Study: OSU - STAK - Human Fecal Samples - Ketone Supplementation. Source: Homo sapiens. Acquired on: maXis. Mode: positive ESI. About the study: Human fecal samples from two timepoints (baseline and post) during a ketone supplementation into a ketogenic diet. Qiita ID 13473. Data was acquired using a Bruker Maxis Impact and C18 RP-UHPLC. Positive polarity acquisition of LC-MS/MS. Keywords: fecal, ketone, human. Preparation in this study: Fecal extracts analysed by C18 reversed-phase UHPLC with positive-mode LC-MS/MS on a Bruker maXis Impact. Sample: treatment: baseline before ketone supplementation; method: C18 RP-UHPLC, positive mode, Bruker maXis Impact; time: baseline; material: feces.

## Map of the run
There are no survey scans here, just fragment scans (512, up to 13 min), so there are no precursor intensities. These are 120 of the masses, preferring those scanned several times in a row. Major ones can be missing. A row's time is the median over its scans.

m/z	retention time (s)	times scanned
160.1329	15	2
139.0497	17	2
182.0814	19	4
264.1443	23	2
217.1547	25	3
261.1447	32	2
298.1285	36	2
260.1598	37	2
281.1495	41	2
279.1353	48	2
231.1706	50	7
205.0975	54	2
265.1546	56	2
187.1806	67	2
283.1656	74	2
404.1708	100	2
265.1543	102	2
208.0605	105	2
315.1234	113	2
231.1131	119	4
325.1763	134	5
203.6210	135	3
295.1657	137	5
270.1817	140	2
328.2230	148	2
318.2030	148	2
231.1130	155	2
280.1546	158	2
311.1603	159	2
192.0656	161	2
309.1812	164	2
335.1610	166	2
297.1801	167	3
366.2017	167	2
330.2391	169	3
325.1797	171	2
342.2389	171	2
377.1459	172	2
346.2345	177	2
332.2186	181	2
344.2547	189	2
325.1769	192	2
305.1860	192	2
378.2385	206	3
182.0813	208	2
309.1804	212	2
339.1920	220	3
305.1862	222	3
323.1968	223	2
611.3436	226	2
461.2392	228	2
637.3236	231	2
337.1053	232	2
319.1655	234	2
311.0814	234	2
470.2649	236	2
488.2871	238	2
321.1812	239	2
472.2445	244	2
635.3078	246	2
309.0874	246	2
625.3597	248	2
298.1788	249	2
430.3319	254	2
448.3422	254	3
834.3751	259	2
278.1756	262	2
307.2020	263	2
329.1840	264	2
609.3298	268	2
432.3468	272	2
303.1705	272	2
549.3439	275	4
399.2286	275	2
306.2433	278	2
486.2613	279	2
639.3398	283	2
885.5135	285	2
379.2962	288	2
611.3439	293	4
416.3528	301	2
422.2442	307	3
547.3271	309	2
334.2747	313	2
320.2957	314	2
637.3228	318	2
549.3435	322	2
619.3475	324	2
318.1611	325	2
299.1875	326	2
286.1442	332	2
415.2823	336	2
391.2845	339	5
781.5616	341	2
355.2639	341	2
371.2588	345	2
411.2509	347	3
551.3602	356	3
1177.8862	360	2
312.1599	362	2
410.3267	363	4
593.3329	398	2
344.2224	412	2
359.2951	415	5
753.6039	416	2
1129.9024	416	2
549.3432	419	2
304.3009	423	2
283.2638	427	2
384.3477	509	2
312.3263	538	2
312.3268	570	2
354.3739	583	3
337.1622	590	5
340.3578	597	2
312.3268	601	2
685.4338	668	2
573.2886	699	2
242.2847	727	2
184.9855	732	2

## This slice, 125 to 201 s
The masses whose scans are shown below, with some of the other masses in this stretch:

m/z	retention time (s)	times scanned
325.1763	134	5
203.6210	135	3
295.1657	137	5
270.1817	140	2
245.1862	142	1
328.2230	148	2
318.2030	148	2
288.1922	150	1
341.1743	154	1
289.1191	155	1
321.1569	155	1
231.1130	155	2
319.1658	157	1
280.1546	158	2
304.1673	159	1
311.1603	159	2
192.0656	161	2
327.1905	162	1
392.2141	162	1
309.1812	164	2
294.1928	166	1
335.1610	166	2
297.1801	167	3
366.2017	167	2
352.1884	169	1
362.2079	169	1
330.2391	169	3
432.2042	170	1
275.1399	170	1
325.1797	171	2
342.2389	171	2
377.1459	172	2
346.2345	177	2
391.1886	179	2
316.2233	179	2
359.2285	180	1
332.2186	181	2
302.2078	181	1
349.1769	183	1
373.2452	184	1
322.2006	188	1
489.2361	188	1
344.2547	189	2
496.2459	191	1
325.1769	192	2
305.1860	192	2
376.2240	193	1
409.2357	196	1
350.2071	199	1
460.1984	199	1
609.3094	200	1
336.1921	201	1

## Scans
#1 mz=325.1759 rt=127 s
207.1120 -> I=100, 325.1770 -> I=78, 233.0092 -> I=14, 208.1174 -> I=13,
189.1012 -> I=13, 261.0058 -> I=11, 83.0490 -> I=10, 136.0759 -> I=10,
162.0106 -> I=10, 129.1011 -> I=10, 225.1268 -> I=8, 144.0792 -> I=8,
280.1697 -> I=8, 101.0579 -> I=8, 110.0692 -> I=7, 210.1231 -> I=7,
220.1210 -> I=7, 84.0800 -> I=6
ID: Best ion formula, uncertain: C16H25N2O5+. This spectrum alone may not be enough to confirm it.
Peak assignments: 83.0490 C5H7O+; 84.0800 C5H10N+; 129.1011 C6H13N2O+; 136.0759 C8H10NO+; 189.1012 C11H13N2O+; 207.1120 C11H15N2O2+; 325.1770 C16H25N2O5+ (precursor)

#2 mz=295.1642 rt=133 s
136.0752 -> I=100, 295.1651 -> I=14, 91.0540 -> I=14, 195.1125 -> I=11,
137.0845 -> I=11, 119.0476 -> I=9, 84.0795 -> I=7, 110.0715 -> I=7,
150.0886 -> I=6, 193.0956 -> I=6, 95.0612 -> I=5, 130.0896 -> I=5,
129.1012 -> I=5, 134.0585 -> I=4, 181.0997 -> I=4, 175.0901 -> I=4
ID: Best ion formula, uncertain: C15H23N2O4+. A better scan would help confirm this.
Peak assignments: 91.0540 C7H7+; 129.1012 C6H13N2O+; 136.0752 C8H10NO+; 195.1125 C10H15N2O2+; 295.1651 C15H23N2O4+ (precursor)

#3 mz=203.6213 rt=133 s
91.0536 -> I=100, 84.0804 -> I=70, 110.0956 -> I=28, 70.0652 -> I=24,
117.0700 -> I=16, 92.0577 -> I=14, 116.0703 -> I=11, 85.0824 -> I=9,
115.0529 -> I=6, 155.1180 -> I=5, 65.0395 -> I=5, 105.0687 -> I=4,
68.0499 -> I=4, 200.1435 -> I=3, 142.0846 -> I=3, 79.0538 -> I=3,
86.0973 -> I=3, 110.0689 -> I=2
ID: Formula: undetermined. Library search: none.

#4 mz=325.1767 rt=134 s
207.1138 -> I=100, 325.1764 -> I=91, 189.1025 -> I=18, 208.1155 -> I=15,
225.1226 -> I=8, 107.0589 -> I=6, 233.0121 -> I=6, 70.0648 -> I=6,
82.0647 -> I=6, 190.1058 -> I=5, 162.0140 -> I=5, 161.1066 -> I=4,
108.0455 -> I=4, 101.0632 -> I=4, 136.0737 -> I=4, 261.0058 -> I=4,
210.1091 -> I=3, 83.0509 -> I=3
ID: By mass alone: 82.0647 C5H8N+, 70.0648 C4H8N+. Formula: undetermined. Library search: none.

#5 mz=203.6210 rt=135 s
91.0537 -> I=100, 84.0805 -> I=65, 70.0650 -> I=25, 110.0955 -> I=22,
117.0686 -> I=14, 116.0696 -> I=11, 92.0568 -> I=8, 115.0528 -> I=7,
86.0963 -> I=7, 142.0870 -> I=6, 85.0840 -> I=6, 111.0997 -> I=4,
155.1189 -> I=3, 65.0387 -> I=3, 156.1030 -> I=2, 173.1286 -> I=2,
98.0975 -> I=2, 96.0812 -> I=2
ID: Formula: undetermined. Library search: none.

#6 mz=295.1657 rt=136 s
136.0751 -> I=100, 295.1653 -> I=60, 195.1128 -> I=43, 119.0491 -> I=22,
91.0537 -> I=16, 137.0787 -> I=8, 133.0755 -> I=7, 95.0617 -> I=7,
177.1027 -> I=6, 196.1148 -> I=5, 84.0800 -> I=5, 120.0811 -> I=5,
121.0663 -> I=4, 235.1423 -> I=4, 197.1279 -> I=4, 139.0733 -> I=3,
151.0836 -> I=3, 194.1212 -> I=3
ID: Ion C15H23N2O4+, likely [M+H]+ of C15H22N2O4; structure open. Likely class: Carboxylic acids and derivatives.
Peak assignments: 84.0800 C5H10N+; 91.0537 C7H7+; 119.0491 C8H7O+; 120.0811 C8H10N+; 133.0755 C8H9N2+; 136.0751 C8H10NO+; 177.1027 C10H13N2O+; 195.1128 C10H15N2O2+; 295.1653 C15H23N2O4+ (precursor)
Candidates for C15H22N2O4 [M+H]+, with the chance of each: H-Tyr-Ile-OH, CCC(C)C(NC(=O)C(N)Cc1ccc(O)cc1)C(=O)O 0.15; H-Tyr-Leu-OH, CC(C)CC(NC(=O)C(N)Cc1ccc(O)cc1)C(=O)O 0.09; something else 0.76

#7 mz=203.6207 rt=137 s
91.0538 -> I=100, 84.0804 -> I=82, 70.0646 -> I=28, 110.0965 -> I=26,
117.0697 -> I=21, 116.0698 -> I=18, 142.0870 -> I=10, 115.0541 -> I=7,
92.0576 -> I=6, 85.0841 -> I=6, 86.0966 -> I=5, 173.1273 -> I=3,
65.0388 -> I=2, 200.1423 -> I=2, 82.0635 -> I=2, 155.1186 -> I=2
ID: Formula: undetermined. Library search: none.

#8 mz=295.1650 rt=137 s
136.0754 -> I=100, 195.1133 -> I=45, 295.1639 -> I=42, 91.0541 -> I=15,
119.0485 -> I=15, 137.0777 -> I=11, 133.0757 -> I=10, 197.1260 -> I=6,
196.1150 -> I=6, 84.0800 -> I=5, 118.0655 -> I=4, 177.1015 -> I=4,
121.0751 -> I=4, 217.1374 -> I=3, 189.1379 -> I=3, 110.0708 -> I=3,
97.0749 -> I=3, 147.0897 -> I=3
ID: Ion C15H23N2O4+, likely [M+H]+ of C15H22N2O4; structure open. Likely class: Carboxylic acids and derivatives.
Peak assignments: 84.0800 C5H10N+; 91.0541 C7H7+; 119.0485 C8H7O+; 133.0757 C8H9N2+; 136.0754 C8H10NO+; 195.1133 C10H15N2O2+; 295.1639 C15H23N2O4+ (precursor)
Candidates for C15H22N2O4 [M+H]+, with the chance of each: H-Tyr-Ile-OH, CCC(C)C(NC(=O)C(N)Cc1ccc(O)cc1)C(=O)O 0.15; H-Tyr-Leu-OH, CC(C)CC(NC(=O)C(N)Cc1ccc(O)cc1)C(=O)O 0.09; something else 0.76

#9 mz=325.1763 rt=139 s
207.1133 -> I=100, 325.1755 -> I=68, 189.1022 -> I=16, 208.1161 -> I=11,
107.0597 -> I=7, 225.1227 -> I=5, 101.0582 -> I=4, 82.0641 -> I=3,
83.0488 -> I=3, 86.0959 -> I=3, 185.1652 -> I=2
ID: Candidate ion formulas, none certain: C16H25N2O5+, score 0.70. If right, neutral C16H24N2O5, [M+H]+. If C16H25N2O5+: assigned ions: 225.1227 C11H17N2O3+, 207.1133 C11H15N2O2+, 189.1022 C11H13N2O+, 107.0597 C6H7N2+. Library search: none.

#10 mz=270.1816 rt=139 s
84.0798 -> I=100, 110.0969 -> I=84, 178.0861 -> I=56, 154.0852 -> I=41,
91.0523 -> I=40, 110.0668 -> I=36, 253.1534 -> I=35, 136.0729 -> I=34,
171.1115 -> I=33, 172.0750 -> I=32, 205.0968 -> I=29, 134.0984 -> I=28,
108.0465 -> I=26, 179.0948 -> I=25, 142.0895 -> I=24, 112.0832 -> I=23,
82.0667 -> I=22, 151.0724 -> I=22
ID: Best ion formula, uncertain: C13H24N3O3+.
Peak assignments: 84.0798 C5H10N+; 110.0969 C7H12N+; 154.0852 C8H12NO2+; 178.0861 C10H12NO2+; 179.0948 C10H13NO2+•; 253.1534 C13H21N2O3+ (loss of NH3)

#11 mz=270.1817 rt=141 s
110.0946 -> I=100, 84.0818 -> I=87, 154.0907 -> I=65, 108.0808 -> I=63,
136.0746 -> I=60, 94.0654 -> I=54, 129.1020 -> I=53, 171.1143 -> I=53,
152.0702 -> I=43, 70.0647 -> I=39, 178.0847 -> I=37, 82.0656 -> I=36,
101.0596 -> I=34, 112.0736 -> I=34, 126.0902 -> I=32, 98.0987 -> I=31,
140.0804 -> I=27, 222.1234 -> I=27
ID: Best ion formula, uncertain: C13H24N3O3+. Another ion of the same compound would help confirm this.
Peak assignments: 70.0647 C4H8N+; 82.0656 C5H8N+; 94.0654 C6H8N+; 101.0596 C5H9O2+; 108.0808 C7H10N+; 126.0902 C7H12NO+; 129.1020 C6H13N2O+; 136.0746 C8H10NO+; 152.0702 C8H10NO2+; 222.1234 C11H16N3O2+

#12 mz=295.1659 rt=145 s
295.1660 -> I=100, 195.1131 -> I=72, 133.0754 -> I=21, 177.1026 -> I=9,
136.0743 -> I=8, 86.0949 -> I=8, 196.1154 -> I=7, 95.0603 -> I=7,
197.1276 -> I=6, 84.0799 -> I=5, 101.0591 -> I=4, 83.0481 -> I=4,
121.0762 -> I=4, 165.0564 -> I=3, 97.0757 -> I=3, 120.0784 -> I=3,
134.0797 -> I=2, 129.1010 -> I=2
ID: Best ion formula, uncertain: C15H23N2O4+.
Peak assignments: 83.0481 C5H7O+; 84.0799 C5H10N+; 95.0603 C5H7N2+; 101.0591 C5H9O2+; 121.0762 C7H9N2+; 133.0754 C8H9N2+; 177.1026 C10H13N2O+; 195.1131 C10H15N2O2+; 197.1276 C10H17N2O2+ (loss of C5H6O2); 295.1660 C15H23N2O4+ (precursor)

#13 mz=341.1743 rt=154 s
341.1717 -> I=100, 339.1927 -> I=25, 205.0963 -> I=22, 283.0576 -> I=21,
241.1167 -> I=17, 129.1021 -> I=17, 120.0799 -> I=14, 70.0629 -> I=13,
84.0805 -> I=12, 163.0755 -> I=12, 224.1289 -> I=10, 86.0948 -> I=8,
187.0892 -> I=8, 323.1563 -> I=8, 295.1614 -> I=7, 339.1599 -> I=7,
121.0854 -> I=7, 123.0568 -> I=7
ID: By mass alone: 129.1021 C6H13N2O+, 121.0854 C5H13O3+, 120.0799 C8H10N+, 84.0805 C5H10N+. Formula: undetermined. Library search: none.

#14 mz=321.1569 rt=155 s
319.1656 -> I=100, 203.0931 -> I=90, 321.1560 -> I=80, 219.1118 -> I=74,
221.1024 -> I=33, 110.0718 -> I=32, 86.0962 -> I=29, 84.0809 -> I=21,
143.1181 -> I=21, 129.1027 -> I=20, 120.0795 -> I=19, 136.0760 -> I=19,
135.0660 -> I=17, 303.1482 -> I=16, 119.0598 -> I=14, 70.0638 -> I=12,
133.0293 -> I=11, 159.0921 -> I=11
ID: Best ion formula, uncertain: C15H21N4O4+.
Peak assignments: 84.0809 C5H10N+; 86.0962 C5H12N+; 110.0718 C5H8N3+; 119.0598 C7H7N2+; 129.1027 C6H13N2O+; 135.0660 C6H7N4+; 136.0760 C8H10NO+; 143.1181 C7H15N2O+; 159.0921 C10H11N2+; 203.0931 C10H11N4O+; 219.1118 C12H15N2O2+; 221.1024 C10H13N4O2+; 321.1560 C15H21N4O4+ (precursor)

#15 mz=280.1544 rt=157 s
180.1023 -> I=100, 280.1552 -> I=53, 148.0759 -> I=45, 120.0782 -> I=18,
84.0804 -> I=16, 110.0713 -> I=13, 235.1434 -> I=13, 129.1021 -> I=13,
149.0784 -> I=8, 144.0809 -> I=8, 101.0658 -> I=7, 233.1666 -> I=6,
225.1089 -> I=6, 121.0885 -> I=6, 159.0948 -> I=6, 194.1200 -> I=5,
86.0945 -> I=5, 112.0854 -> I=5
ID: Ion formula C15H22NO4+; adduct and structure open. A better scan would help confirm this.
Peak assignments: 84.0804 C5H10N+; 144.0809 C10H10N+; 148.0759 C9H10NO+; 180.1023 C10H14NO2+; 280.1552 C15H22NO4+ (precursor)

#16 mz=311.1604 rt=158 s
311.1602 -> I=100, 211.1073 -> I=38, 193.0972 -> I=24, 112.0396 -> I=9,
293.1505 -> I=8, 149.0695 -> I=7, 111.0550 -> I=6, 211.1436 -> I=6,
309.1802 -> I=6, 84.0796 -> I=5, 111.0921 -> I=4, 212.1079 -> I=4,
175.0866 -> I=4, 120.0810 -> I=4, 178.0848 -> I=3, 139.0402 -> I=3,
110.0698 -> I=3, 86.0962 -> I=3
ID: Best ion formula, uncertain: C15H23N2O5+.
Peak assignments: 86.0962 C5H12N+; 111.0550 C5H7N2O+; 111.0921 C6H11N2+; 112.0396 C5H6NO2+; 120.0810 C8H10N+; 175.0866 C10H11N2O+; 193.0972 C10H13N2O2+; 211.1073 C10H15N2O3+; 211.1436 C11H19N2O2+; 293.1505 C15H21N2O4+ (loss of H2O); 311.1602 C15H23N2O5+ (precursor)

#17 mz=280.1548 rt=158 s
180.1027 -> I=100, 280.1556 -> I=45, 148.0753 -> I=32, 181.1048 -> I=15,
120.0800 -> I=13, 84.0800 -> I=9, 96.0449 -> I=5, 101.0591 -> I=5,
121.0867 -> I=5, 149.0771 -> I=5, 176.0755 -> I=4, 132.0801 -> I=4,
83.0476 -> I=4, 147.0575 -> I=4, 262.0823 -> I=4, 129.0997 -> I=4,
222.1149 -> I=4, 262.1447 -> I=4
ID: Ion formula C15H22NO4+; adduct and structure open.

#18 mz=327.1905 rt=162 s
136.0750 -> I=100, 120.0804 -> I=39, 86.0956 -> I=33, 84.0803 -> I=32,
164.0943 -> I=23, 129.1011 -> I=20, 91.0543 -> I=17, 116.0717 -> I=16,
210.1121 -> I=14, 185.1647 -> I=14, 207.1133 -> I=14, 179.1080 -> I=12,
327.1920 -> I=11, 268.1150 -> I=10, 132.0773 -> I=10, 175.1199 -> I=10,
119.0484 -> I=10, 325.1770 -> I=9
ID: Neutral losses: C3H9N to 268.1150. By mass alone: 120.0804 C8H10N+, 91.0543 C7H7+, 86.0956 C5H12N+, 84.0803 C5H10N+. Formula: undetermined. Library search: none.

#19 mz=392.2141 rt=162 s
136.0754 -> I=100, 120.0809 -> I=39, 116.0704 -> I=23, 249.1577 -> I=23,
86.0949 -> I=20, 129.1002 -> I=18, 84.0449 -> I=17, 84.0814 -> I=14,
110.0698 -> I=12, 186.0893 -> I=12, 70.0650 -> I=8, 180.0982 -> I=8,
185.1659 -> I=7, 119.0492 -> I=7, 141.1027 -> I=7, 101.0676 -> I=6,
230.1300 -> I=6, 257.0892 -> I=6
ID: By mass alone: 141.1027 C7H13N2O+, 120.0809 C8H10N+, 116.0704 C5H10NO2+, 84.0814 C5H10N+, 84.0449 C4H6NO+, 70.0650 C4H8N+. Formula: undetermined. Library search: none.

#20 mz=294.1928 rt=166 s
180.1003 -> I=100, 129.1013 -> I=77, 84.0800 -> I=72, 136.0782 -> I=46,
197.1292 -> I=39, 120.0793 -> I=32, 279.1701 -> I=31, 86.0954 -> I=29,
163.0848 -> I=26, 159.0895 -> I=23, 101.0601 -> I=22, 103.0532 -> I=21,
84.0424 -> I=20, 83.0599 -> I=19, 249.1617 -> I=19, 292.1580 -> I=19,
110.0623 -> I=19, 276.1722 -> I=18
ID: By mass alone: 103.0532 C8H7+, 101.0601 C5H9O2+, 86.0954 C5H12N+, 84.0800 C5H10N+, 83.0599 C4H7N2+. Candidate ion formulas, none certain: C14H24N5O2+, score 0.18. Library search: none.

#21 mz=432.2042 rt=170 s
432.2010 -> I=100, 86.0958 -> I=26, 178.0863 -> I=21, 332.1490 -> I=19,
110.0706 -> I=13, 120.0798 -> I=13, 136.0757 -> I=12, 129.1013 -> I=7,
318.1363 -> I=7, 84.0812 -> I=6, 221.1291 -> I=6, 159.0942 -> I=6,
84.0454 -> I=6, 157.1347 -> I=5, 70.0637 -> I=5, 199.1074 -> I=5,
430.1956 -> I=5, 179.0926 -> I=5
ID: By mass alone: 136.0757 C8H10NO+, 120.0798 C8H10N+, 110.0706 C5H8N3+, 86.0958 C5H12N+, 84.0812 C5H10N+. Candidate ion formulas, none certain: C24H26N5O3+, score 0.09. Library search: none.

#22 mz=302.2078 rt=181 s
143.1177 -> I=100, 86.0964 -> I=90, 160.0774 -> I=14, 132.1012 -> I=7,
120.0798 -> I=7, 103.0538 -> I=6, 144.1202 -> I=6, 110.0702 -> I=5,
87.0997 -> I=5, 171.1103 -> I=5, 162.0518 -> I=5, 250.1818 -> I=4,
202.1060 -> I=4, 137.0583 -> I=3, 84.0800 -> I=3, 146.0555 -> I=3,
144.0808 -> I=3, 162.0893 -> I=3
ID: Ion C14H28N3O4+, likely [M+H]+ of C14H27N3O4; structure open.
Peak assignments: 86.0964 C5H12N+; 103.0538 C8H7+; 110.0702 C5H8N3+; 120.0798 C8H10N+; 132.1012 C6H14NO2+; 143.1177 C7H15N2O+

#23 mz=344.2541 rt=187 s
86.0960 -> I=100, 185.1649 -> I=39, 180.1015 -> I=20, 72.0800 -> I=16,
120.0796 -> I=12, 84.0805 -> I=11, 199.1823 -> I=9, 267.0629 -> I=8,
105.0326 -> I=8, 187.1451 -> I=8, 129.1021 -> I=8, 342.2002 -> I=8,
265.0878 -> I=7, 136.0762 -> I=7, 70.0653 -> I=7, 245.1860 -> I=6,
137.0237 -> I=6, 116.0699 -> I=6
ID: Ion C17H34N3O4+, likely [M+H]+ of C17H33N3O4; structure open. Likely class: Polypeptides.
Peak assignments: 70.0653 C4H8N+; 72.0800 C4H10N+; 84.0805 C5H10N+; 86.0960 C5H12N+; 105.0326 C7H5O+; 116.0699 C5H10NO2+; 120.0796 C8H10N+; 129.1021 C6H13N2O+; 136.0762 C8H10NO+; 137.0237 C7H5O3+; 180.1015 C10H14NO2+; 185.1649 C10H21N2O+; 245.1860 C12H25N2O3+ (loss of C5H9NO)

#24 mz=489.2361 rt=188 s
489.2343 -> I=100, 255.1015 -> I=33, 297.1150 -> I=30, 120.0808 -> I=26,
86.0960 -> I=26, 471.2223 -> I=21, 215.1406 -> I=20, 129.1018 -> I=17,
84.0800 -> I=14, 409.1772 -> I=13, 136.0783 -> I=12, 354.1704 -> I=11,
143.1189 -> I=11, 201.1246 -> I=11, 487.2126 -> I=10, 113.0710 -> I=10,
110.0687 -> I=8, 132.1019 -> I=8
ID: By mass alone: 132.1019 C6H14NO2+, 120.0808 C8H10N+, 113.0710 C5H9N2O+, 86.0960 C5H12N+, 84.0800 C5H10N+. Formula: undetermined. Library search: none.

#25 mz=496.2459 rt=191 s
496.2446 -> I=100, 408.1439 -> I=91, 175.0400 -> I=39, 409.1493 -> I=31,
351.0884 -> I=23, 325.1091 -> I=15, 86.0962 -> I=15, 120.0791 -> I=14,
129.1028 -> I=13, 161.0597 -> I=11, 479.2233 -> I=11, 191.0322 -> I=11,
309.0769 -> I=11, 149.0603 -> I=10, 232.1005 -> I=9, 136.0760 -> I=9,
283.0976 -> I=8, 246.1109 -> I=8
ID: Ion C27H34N3O6+, likely [M+H]+ of C27H33N3O6; structure open.
Peak assignments: 86.0962 C5H12N+; 129.1028 C6H13N2O+; 136.0760 C8H10NO+; 149.0603 C9H9O2+; 161.0597 C10H9O2+; 191.0322 C8H5N3O3+•; 246.1109 C14H16NO3+; 283.0976 C17H15O4+; 309.0769 C18H13O5+; 408.1439 C23H22NO6+ (loss of C4H12N2); 496.2446 C27H34N3O6+ (precursor)
Candidates for C27H33N3O6 [M+H]+, with the chance of each: COc1ccc2cc1Oc1cc(cc(OC)c1O)C=CC(=O)NCCCCNCCCNC(=O)C=C2 0.07; COc1cc2cc(OC)c1C=CC(=O)NCCCCNCCCNC(=O)C=Cc1ccc(O)c(c1)O2 0.04; COc1cc2ccc1Oc1cc(cc(OC)c1O)C=CC(=O)NCCCCNCCCNC(=O)C=C2 (in silico) 0.04; something else 0.85

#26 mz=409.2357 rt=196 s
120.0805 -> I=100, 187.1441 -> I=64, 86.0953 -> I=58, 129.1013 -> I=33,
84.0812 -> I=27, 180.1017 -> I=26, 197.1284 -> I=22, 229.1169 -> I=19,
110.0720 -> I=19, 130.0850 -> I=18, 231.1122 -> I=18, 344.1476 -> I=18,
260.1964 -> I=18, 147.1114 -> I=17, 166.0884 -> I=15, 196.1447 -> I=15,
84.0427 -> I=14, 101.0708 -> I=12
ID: By mass alone: 120.0805 C8H10N+, 101.0708 C4H9N2O+, 84.0812 C5H10N+. Formula: undetermined. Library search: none.

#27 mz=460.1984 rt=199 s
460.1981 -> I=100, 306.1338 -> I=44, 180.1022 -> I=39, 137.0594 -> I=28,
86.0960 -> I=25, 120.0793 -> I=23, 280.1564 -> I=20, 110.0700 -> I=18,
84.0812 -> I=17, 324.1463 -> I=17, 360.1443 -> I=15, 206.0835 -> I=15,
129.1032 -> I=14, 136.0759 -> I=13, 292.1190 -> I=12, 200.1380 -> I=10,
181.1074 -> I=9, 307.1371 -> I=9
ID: By mass alone: 136.0759 C8H10NO+, 86.0960 C5H12N+, 84.0812 C5H10N+. Formula: undetermined. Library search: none.

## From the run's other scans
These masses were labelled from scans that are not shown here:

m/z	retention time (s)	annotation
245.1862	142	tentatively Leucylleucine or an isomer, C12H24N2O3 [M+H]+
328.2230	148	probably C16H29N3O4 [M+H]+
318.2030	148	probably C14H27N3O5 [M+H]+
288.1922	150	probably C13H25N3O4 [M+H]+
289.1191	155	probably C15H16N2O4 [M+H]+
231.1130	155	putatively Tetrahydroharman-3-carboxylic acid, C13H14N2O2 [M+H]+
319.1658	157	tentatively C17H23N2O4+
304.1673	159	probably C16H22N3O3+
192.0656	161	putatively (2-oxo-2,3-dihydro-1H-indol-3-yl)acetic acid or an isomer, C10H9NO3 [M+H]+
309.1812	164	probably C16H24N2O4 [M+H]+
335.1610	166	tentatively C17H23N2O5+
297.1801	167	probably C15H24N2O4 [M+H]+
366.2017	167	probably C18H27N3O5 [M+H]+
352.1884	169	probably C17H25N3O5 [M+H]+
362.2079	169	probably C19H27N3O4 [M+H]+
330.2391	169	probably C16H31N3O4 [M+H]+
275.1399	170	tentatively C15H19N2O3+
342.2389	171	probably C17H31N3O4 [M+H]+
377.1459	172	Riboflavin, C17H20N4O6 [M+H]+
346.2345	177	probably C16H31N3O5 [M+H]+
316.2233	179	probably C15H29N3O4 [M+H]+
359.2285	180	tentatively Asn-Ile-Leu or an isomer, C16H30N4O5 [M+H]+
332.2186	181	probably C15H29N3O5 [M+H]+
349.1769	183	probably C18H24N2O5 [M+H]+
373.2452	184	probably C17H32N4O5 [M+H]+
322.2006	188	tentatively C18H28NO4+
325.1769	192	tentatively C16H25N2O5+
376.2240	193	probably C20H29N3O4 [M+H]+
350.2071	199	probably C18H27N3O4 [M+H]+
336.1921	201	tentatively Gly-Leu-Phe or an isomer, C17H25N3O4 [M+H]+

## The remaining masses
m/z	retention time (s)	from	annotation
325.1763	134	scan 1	tentatively C16H25N2O5+
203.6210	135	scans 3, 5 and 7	not assigned
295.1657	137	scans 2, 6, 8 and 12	probably C15H22N2O4 [M+H]+
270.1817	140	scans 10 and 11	tentatively C13H24N3O3+
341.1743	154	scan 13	not assigned
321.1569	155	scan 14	tentatively C15H21N4O4+
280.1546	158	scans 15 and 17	probably C15H22NO4+
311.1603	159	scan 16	tentatively C15H23N2O5+
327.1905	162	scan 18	not assigned
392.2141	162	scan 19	not assigned
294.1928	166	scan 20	not assigned
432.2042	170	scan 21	not assigned
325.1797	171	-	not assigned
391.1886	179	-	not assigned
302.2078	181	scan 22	probably C14H27N3O4 [M+H]+
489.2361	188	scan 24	not assigned
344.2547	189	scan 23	probably C17H33N3O4 [M+H]+
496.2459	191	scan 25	probably C27H33N3O6 [M+H]+
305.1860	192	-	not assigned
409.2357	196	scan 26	not assigned
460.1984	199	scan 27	not assigned
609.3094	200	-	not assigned